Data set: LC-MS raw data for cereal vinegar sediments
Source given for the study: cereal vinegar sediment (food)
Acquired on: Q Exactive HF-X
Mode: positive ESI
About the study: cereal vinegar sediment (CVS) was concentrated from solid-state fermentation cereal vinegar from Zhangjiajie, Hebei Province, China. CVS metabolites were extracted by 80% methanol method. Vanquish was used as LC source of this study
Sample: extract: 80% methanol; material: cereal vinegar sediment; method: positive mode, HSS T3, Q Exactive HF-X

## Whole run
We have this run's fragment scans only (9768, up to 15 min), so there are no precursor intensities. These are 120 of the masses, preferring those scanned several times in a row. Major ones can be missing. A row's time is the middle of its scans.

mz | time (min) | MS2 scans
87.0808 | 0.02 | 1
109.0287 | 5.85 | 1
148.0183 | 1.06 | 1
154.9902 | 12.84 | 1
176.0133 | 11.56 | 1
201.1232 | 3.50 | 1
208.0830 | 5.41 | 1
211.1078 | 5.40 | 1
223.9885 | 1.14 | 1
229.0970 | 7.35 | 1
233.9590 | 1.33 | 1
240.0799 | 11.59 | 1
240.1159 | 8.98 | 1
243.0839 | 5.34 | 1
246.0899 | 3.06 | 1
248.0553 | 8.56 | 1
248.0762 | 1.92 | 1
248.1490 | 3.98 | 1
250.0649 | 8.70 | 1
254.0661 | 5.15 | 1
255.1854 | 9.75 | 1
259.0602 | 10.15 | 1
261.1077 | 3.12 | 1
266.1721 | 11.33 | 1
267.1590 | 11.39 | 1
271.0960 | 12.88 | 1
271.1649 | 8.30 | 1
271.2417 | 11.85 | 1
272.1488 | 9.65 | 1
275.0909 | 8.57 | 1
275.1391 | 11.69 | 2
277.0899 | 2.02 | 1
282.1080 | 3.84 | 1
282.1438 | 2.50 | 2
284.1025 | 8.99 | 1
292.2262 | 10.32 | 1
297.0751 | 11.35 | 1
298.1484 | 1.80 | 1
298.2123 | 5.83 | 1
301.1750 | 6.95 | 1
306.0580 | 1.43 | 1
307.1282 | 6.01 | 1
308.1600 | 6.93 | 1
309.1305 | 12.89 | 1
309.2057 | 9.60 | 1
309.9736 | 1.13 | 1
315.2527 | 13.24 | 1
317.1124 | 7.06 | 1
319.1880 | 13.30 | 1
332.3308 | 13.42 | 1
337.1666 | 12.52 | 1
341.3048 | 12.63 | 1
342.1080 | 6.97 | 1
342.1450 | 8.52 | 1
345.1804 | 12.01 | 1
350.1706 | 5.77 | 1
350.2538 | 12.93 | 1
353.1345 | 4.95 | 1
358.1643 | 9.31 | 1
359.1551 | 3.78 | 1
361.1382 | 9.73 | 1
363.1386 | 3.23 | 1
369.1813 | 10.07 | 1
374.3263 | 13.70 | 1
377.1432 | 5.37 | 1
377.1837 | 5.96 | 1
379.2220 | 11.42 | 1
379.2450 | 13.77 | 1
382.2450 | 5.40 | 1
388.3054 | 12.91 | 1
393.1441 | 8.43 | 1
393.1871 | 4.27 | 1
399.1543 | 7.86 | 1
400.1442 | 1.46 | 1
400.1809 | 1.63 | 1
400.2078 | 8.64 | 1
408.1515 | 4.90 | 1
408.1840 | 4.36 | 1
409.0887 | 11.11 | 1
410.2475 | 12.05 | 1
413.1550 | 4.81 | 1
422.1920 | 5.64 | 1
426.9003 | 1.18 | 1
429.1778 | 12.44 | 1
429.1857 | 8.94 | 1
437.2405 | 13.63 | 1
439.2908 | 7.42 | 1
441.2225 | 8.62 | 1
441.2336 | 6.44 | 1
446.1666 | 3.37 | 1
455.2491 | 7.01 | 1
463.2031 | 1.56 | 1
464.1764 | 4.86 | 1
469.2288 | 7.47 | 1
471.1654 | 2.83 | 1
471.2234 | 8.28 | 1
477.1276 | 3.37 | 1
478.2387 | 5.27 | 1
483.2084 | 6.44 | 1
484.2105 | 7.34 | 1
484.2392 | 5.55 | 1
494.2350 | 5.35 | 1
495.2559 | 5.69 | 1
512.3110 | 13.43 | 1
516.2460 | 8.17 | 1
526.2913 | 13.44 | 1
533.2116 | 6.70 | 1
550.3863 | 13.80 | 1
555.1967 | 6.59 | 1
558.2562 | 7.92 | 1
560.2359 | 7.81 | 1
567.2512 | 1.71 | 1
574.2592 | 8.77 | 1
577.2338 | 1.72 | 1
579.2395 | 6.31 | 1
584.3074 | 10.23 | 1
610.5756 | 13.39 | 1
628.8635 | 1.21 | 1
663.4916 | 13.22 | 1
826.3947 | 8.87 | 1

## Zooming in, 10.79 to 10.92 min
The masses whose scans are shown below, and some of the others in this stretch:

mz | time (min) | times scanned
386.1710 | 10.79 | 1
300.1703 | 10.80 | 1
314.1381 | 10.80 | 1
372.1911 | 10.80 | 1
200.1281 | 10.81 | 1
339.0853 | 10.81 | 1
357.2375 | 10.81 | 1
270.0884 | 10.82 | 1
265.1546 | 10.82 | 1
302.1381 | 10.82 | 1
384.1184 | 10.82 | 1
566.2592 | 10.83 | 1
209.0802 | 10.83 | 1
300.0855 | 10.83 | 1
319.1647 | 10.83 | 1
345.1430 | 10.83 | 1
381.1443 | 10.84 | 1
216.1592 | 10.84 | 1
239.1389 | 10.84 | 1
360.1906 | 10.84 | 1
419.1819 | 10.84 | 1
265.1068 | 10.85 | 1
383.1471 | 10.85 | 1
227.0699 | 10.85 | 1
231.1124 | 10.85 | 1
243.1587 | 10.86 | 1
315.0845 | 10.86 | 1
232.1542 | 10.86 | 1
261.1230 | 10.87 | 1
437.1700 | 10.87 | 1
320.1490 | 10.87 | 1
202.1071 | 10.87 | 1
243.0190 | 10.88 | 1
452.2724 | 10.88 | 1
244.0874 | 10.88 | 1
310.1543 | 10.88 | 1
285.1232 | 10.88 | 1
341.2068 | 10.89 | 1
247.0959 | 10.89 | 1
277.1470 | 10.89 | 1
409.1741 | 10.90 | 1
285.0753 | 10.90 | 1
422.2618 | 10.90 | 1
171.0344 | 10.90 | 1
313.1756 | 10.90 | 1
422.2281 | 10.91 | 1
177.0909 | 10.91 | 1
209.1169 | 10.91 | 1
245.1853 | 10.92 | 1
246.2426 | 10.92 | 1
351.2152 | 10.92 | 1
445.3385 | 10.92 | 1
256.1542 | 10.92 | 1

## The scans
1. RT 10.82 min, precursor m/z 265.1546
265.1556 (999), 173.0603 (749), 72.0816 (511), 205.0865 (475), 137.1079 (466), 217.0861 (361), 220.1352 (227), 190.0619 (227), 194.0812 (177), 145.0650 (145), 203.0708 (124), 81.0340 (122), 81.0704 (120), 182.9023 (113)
The ion is C14H21N2O3+. Confidence 0.96.
Peaks:
- 265.1556 = C14H21N2O3+ (precursor)
- 205.0865 = C12H13O3+ (C2H8N2 lost)
- 194.0812 = C10H12NO3+ (C4H9N lost)
- 173.0603 = C11H9O2+
- 145.0650 = C10H9O+
- 137.1079 = C8H13N2+
- 81.0704 = C6H9+
- 81.0340 = C5H5O+
- 72.0816 = C4H10N+

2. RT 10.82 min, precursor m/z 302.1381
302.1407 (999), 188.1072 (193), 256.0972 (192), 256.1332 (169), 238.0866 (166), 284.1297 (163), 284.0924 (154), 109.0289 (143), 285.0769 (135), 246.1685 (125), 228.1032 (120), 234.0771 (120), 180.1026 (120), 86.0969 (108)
The ion is C17H20NO4+. Confidence 0.99.
Peaks:
- 302.1407 = C17H20NO4+ (precursor)
- 284.1297 = C17H18NO3+ (H2O lost)
- 256.0972 = C15H14NO3+ (C2H6O lost)
- 238.0866 = C15H12NO2+
- 234.0771 = C12H12NO4+ (C5H8 lost)
- 228.1032 = C14H14NO2+ (C3H6O2 lost)
- 188.1072 = C12H14NO+
- 180.1026 = C10H14NO2+
- 109.0289 = C6H5O2+
- 86.0969 = C5H12N+

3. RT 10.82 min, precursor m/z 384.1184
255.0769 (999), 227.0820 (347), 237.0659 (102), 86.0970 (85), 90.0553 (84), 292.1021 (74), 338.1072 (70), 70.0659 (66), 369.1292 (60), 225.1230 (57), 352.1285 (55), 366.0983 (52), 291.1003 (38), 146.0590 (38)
Mass differences fit C5H7NO3 to 255.0769. By mass alone: 90.0553 C3H8NO2+, 86.0970 C5H12N+, 70.0659 C4H8N+. No formula scored well. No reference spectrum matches.

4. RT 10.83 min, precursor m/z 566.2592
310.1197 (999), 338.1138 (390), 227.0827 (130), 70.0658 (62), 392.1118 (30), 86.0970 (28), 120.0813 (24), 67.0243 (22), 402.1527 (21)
Ion C29H36N5O7+, likely [M+H]+ of C29H35N5O7; structure open. Confidence 0.98. Likely class: Carboxylic acids and derivatives.
Possible structures for C29H35N5O7 [M+H]+ (probability):
- Cc1nc(C(=O)NC(CCC(=O)O)C(=O)NC(CC(C)C)C(=O)N2CCCC2C(=O)O)cc2c1[nH]c1ccccc12 (in silico), p=0.07
- CCC(C)C(NC(=O)C(CCC(=O)O)NC(=O)c1cc2c([nH]c3ccccc32)c(C)n1)C(=O)N1CCCC1C(=O)O (in silico), p=0.07
- none of these, p=0.86
Peaks:
- 338.1138 = C18H16N3O4+
- 310.1197 = C17H16N3O3+
- 227.0827 = C13H11N2O2+
- 70.0658 = C4H8N+

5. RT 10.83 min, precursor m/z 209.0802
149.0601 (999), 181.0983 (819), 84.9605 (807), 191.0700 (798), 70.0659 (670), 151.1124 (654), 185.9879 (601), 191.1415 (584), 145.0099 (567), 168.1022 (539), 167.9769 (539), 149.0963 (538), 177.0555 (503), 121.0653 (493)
Mass differences fit H2O to 191.0700, CH4O to 177.0555, C2H4O2 to 149.0601. By mass alone: 149.0963 C10H13O+, 121.0653 C8H9O+, 70.0659 C4H8N+. Possible markers: 70.0659 (proline immonium). No formula scored well. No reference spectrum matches.

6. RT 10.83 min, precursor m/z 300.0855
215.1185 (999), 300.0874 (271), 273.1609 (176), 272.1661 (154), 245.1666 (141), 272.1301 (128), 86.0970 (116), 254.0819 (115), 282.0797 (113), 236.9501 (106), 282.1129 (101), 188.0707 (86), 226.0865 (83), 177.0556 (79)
Tentative composition C16H14NO5+. A better scan would help confirm this. Some main peaks are unassigned, so the spectrum may be mixed.

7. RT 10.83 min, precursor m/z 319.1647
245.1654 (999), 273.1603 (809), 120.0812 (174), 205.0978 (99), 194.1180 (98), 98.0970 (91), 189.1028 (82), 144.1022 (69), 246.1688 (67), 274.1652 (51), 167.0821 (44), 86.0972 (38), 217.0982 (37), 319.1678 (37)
Ion C17H23N2O4+, likely [M+H]+ of C17H22N2O4; structure open. Confidence 1.00.
Peaks:
- 319.1678 = C17H23N2O4+ (precursor)
- 273.1603 = C16H21N2O2+ (CH2O2 lost)
- 245.1654 = C15H21N2O+ (C2H2O3 lost)
- 205.0978 = C11H13N2O2+
- 194.1180 = C11H16NO2+
- 189.1028 = C11H13N2O+
- 167.0821 = C8H11N2O2+
- 144.1022 = C7H14NO2+
- 120.0812 = C8H10N+
- 98.0970 = C6H12N+

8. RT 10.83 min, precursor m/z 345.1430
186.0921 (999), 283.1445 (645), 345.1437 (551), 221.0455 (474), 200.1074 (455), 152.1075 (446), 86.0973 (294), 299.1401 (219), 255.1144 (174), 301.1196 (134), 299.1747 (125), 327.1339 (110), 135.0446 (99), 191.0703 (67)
Mass differences fit H2O to 327.1339, CH2O2 to 299.1401. By mass alone: 152.1075 C9H14NO+. No formula scored well. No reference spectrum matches.

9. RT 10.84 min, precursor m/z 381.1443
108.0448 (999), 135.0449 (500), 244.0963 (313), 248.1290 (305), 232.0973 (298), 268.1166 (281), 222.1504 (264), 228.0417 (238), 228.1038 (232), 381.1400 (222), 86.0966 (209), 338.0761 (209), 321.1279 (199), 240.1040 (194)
Tentative composition C21H21N2O5+.

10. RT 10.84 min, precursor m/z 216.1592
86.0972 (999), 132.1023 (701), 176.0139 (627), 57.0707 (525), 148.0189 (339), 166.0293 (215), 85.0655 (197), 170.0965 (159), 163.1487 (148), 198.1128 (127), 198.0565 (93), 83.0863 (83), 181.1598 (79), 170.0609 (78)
Ion C11H22NO3+, likely [M+H]+ of C11H21NO3; structure open. Confidence 0.97.
Peaks:
- 132.1023 = C6H14NO2+ (C5H8O lost)
- 86.0972 = C5H12N+
- 85.0655 = C5H9O+
- 83.0863 = C6H11+
- 57.0707 = C4H9+

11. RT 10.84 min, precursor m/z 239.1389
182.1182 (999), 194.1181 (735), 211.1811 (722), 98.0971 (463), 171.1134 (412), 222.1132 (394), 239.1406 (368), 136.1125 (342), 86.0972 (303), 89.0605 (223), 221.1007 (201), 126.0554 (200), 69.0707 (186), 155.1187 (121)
Ion C12H19N2O3+, likely [M+H]+ of C12H18N2O3; structure open. Confidence 0.85.
Peaks:
- 239.1406 = C12H19N2O3+ (precursor)
- 222.1132 = C12H16NO3+ (NH3 lost)
- 194.1181 = C11H16NO2+ (CH3NO lost)
- 182.1182 = C10H16NO2+ (C2H3NO lost)
- 171.1134 = C8H15N2O2+ (C4H4O lost)
- 155.1187 = C8H15N2O+ (C4H4O2 lost)
- 136.1125 = C9H14N+
- 126.0554 = C6H8NO2+
- 98.0971 = C6H12N+
- 86.0972 = C5H12N+
- 69.0707 = C5H9+

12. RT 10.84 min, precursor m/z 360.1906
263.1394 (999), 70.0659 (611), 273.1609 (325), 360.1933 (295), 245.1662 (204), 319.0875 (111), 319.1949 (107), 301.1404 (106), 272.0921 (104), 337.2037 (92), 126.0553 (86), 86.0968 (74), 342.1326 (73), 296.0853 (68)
Ion C19H26N3O4+, likely [M+H]+ of C19H25N3O4; structure open. Confidence 0.84. Likely class: Polypeptides. A better scan would help confirm this.
Possible structures for C19H25N3O4 [M+H]+ (probability):
- Pro-Pro-Phe, O=C(O)C(Cc1ccccc1)NC(=O)C1CCCN1C(=O)C1CCCN1, p=0.45
- none of these, p=0.55
Peaks:
- 360.1933 = C19H26N3O4+ (precursor)
- 273.1609 = C16H21N2O2+ (C3H5NO2 lost)
- 272.0921 = C15H14NO4+ (C4H12N2 lost)
- 263.1394 = C14H19N2O3+ (C5H7NO lost)
- 245.1662 = C15H21N2O+
- 126.0553 = C6H8NO2+
- 86.0968 = C5H12N+
- 70.0659 = C4H8N+

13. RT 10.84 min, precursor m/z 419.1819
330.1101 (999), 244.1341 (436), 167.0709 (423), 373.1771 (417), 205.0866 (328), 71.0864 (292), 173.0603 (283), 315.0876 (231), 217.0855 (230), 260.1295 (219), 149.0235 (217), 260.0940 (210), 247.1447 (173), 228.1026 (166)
Mass differences fit CH2O2 to 373.1771. By mass alone: 149.0235 C8H5O3+. Possible markers: 149.0235 (phthalate). Ranked ion formulas (unconfirmed): C21H27N2O7+ 0.31. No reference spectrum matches.

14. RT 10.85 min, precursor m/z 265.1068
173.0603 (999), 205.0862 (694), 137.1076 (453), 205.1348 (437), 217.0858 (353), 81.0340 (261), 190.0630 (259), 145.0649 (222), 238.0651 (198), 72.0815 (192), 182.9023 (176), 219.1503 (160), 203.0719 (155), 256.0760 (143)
The ion is C14H17O5+. Confidence 0.97.
Peaks:
- 205.0862 = C12H13O3+ (C2H4O2 lost)
- 203.0719 = C12H11O3+ (C2H6O2 lost)
- 190.0630 = C11H10O3+•
- 173.0603 = C11H9O2+ (C3H8O3 lost)
- 145.0649 = C10H9O+
- 81.0340 = C5H5O+

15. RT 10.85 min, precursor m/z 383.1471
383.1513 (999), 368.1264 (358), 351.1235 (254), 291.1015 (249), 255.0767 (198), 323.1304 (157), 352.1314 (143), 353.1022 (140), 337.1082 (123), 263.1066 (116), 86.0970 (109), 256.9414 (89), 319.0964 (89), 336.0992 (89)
Mass differences fit CH4O to 351.1235. By mass alone: 86.0970 C5H12N+. Possible markers: 86.0970 (leucine or isoleucine immonium). No formula scored well. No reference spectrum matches.

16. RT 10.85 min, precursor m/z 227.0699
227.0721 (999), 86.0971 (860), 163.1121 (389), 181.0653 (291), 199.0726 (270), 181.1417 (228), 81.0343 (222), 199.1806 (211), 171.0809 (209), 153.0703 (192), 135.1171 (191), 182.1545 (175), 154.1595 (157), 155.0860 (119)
Mass differences fit CH2O2 to 181.0653, C2H2O3 to 153.0703. By mass alone: 155.0860 C12H11+, 86.0971 C5H12N+, 81.0343 C5H5O+. Possible markers: 86.0971 (leucine or isoleucine immonium). No formula scored well. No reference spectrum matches.

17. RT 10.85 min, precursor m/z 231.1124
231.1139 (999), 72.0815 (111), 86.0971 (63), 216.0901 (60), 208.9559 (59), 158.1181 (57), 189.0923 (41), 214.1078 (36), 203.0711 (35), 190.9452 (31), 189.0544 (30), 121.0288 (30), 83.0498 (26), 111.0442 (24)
Tentative composition C13H15N2O2+. Confidence 0.85.
Peaks:
- 231.1139 = C13H15N2O2+ (precursor)
- 216.0901 = C12H12N2O2+•
- 189.0923 = C12H13O2+ (CH2N2 lost)
- 121.0288 = C7H5O2+
- 111.0442 = C6H7O2+
- 83.0498 = C5H7O+
- 72.0815 = C4H10N+

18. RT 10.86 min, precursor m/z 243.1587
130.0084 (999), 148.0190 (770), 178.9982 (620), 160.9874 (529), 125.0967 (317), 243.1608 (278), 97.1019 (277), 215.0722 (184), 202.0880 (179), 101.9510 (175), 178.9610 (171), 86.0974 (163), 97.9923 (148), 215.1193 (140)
Mass differences fit C6H10O4 to 97.1019. By mass alone: 125.0967 C8H13O+, 97.1019 C7H13+. No formula scored well. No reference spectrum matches.

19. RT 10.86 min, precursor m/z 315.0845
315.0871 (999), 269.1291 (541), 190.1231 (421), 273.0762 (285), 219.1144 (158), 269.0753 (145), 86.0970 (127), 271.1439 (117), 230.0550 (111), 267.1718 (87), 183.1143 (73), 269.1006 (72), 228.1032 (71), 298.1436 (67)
Mass differences fit C2H2O to 273.0762. By mass alone: 86.0970 C5H12N+. Possible markers: 86.0970 (leucine or isoleucine immonium). No formula scored well. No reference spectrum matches.

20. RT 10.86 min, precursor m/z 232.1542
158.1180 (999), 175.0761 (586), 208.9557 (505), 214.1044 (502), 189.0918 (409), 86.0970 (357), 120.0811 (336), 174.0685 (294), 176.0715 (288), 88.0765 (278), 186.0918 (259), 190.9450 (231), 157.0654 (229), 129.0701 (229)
Tentative composition C11H22NO4+. This spectrum alone may not be enough to confirm it.

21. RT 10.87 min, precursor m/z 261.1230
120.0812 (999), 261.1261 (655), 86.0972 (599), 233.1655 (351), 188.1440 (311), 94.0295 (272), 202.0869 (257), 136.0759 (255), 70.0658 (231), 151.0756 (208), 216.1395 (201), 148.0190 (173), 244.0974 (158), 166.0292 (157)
Mass differences fit NH3 to 244.0974. By mass alone: 136.0759 C8H10NO+, 120.0812 C8H10N+, 94.0295 C5H4NO+, 86.0972 C5H12N+, 70.0658 C4H8N+. Possible markers: 136.0759 (tyrosine immonium), 120.0812 (phenylalanine immonium), 86.0972 (leucine or isoleucine immonium). No formula scored well. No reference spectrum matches.

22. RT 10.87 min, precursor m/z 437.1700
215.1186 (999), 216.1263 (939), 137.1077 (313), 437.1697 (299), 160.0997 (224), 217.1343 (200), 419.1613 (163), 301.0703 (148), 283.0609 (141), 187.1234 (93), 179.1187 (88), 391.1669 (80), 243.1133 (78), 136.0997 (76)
Ion C24H25N2O6+, likely [M+H]+ of C24H24N2O6; structure open. Confidence 0.72.
Peaks:
- 437.1697 = C24H25N2O6+ (precursor)
- 419.1613 = C24H23N2O5+ (H2O lost)
- 391.1669 = C23H23N2O4+ (CH2O2 lost)
- 283.0609 = C16H11O5+
- 243.1133 = C14H15N2O2+
- 217.1343 = C13H17N2O+
- 216.1263 = C13H16N2O+•
- 215.1186 = C13H15N2O+
- 187.1234 = C12H15N2+
- 179.1187 = C10H15N2O+
- 160.0997 = C10H12N2+•
- 137.1077 = C8H13N2+

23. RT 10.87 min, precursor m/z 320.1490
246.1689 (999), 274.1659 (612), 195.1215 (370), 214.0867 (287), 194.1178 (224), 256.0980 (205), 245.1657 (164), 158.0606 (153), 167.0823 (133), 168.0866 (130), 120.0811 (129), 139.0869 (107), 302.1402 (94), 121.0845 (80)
Tentative composition C17H22NO5+. Some main peaks are unassigned, so the spectrum may be mixed.

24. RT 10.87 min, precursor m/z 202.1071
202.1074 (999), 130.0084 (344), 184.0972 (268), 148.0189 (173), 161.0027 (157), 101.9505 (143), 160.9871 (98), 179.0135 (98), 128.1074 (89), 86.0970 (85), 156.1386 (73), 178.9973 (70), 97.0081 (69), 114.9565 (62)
Tentative composition C9H16NO4+.

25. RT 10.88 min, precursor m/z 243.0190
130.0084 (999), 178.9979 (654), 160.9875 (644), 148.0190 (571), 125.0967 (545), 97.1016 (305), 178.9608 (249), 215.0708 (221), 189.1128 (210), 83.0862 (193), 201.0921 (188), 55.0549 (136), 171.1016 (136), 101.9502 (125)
By mass alone: 55.0549 C4H7+. No formula scored well. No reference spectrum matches.

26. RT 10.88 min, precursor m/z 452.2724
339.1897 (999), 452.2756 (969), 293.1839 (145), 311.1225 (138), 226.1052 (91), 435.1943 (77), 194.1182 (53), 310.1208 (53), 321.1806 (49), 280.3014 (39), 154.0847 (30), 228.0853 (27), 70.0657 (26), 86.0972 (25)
Ion C21H39N3NaO6+, likely [M+Na]+ of C21H39N3O6; structure open. Confidence 0.96.
Peaks:
- 452.2756 = C21H39N3NaO6+ (precursor)
- 339.1897 = C15H28N2NaO5+
- 321.1806 = C15H26N2NaO4+
- 311.1225 = C12H20N2NaO6+
- 293.1839 = C14H26N2NaO3+
- 194.1182 = C11H16NO2+

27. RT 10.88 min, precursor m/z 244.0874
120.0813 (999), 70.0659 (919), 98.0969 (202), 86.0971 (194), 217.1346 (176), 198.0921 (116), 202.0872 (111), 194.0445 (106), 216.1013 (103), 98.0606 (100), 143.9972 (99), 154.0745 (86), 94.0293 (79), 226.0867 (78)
By mass alone: 86.0971 C5H12N+, 70.0659 C4H8N+. Possible markers: 86.0971 (leucine or isoleucine immonium), 70.0659 (proline immonium). No formula scored well. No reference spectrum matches.

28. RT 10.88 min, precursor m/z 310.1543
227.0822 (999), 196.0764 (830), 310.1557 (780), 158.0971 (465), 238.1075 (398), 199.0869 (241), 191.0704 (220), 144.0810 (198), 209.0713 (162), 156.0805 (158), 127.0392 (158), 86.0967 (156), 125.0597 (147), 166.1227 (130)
By mass alone: 158.0971 C11H12N+, 144.0810 C10H10N+, 125.0597 C7H9O2+, 86.0967 C5H12N+. Possible markers: 86.0967 (leucine or isoleucine immonium). Ranked ion formulas (unconfirmed): C18H20N3O2+ 0.34. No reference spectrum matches.

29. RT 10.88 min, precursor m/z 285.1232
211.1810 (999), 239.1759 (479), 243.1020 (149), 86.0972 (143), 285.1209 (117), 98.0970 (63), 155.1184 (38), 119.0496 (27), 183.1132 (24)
By mass alone: 98.0970 C6H12N+, 86.0972 C5H12N+. No formula scored well. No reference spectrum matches.

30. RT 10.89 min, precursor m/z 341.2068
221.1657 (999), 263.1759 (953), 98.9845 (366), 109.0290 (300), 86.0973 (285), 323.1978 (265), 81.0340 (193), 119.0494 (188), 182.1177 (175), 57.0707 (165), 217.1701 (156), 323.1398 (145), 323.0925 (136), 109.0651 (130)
Tentative composition C17H29N2O5+. Confidence 0.56.
Peaks:
- 323.1978 = C17H27N2O4+ (H2O lost)
- 263.1759 = C15H23N2O2+ (C2H6O3 lost)
- 221.1657 = C13H21N2O+
- 217.1701 = C14H21N2+
- 182.1177 = C10H16NO2+
- 119.0494 = C8H7O+
- 109.0651 = C7H9O+
- 109.0290 = C6H5O2+
- 86.0973 = C5H12N+
- 81.0340 = C5H5O+
- 57.0707 = C4H9+

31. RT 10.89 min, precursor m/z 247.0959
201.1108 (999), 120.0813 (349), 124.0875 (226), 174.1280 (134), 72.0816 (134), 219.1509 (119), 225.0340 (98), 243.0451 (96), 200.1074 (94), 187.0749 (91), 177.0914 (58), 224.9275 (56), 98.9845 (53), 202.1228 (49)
By mass alone: 124.0875 C6H10N3+. No formula scored well. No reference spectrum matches.

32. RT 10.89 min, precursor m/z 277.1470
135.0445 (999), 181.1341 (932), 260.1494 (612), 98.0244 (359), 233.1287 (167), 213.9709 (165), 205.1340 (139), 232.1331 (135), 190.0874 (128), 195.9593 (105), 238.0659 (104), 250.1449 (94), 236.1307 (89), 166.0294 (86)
No formula scored well. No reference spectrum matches.

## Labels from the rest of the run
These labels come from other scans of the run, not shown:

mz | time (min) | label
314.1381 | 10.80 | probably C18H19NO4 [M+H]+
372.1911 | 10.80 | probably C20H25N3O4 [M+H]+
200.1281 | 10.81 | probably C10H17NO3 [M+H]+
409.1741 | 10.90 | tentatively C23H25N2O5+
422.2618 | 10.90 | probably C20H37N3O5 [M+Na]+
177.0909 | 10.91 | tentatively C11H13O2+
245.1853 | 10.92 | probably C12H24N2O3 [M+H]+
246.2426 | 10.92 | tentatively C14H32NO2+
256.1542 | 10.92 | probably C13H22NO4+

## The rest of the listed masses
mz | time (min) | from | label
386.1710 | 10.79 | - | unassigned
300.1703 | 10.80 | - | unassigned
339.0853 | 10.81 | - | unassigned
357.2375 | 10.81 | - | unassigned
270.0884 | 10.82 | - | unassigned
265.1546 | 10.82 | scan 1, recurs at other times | C14H21N2O3+ (perhaps background, or a peak's tail)
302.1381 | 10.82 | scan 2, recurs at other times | C17H20NO4+ (perhaps background, or a peak's tail)
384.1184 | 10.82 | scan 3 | unassigned
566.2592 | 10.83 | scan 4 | probably C29H35N5O7 [M+H]+
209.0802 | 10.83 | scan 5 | unassigned
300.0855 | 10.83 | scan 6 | tentatively C16H14NO5+ (the spectrum may be mixed)
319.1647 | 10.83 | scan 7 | probably C17H22N2O4 [M+H]+
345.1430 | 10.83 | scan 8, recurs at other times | unassigned (perhaps background, or a peak's tail)
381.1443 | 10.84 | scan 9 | tentatively C21H21N2O5+
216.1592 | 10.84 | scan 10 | probably C11H21NO3 [M+H]+
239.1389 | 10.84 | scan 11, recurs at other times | probably C12H18N2O3 [M+H]+ (perhaps background, or a peak's tail)
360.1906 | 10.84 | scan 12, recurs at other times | probably C19H25N3O4 [M+H]+ (perhaps background, or a peak's tail)
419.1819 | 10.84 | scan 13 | unassigned
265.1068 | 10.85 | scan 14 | C14H17O5+
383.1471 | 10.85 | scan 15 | unassigned
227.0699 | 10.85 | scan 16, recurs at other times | unassigned (perhaps background, or a peak's tail)
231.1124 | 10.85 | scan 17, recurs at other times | tentatively C13H15N2O2+ (perhaps background, or a peak's tail)
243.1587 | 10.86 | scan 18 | unassigned
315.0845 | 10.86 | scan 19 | unassigned
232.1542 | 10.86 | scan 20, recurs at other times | tentatively C11H22NO4+ (perhaps background, or a peak's tail)
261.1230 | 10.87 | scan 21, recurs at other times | unassigned (perhaps background, or a peak's tail)
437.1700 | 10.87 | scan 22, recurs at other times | probably C24H24N2O6 [M+H]+ (perhaps background, or a peak's tail)
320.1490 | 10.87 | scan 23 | tentatively C17H22NO5+ (the spectrum may be mixed)
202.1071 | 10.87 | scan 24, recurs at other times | tentatively C9H16NO4+ (perhaps background, or a peak's tail)
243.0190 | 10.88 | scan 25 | unassigned
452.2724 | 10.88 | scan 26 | probably C21H39N3O6 [M+Na]+
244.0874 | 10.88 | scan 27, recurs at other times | unassigned (perhaps background, or a peak's tail)
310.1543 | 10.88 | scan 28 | unassigned
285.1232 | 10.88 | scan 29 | unassigned
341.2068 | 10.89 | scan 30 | tentatively C17H29N2O5+
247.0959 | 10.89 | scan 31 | unassigned
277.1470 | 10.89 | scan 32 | unassigned
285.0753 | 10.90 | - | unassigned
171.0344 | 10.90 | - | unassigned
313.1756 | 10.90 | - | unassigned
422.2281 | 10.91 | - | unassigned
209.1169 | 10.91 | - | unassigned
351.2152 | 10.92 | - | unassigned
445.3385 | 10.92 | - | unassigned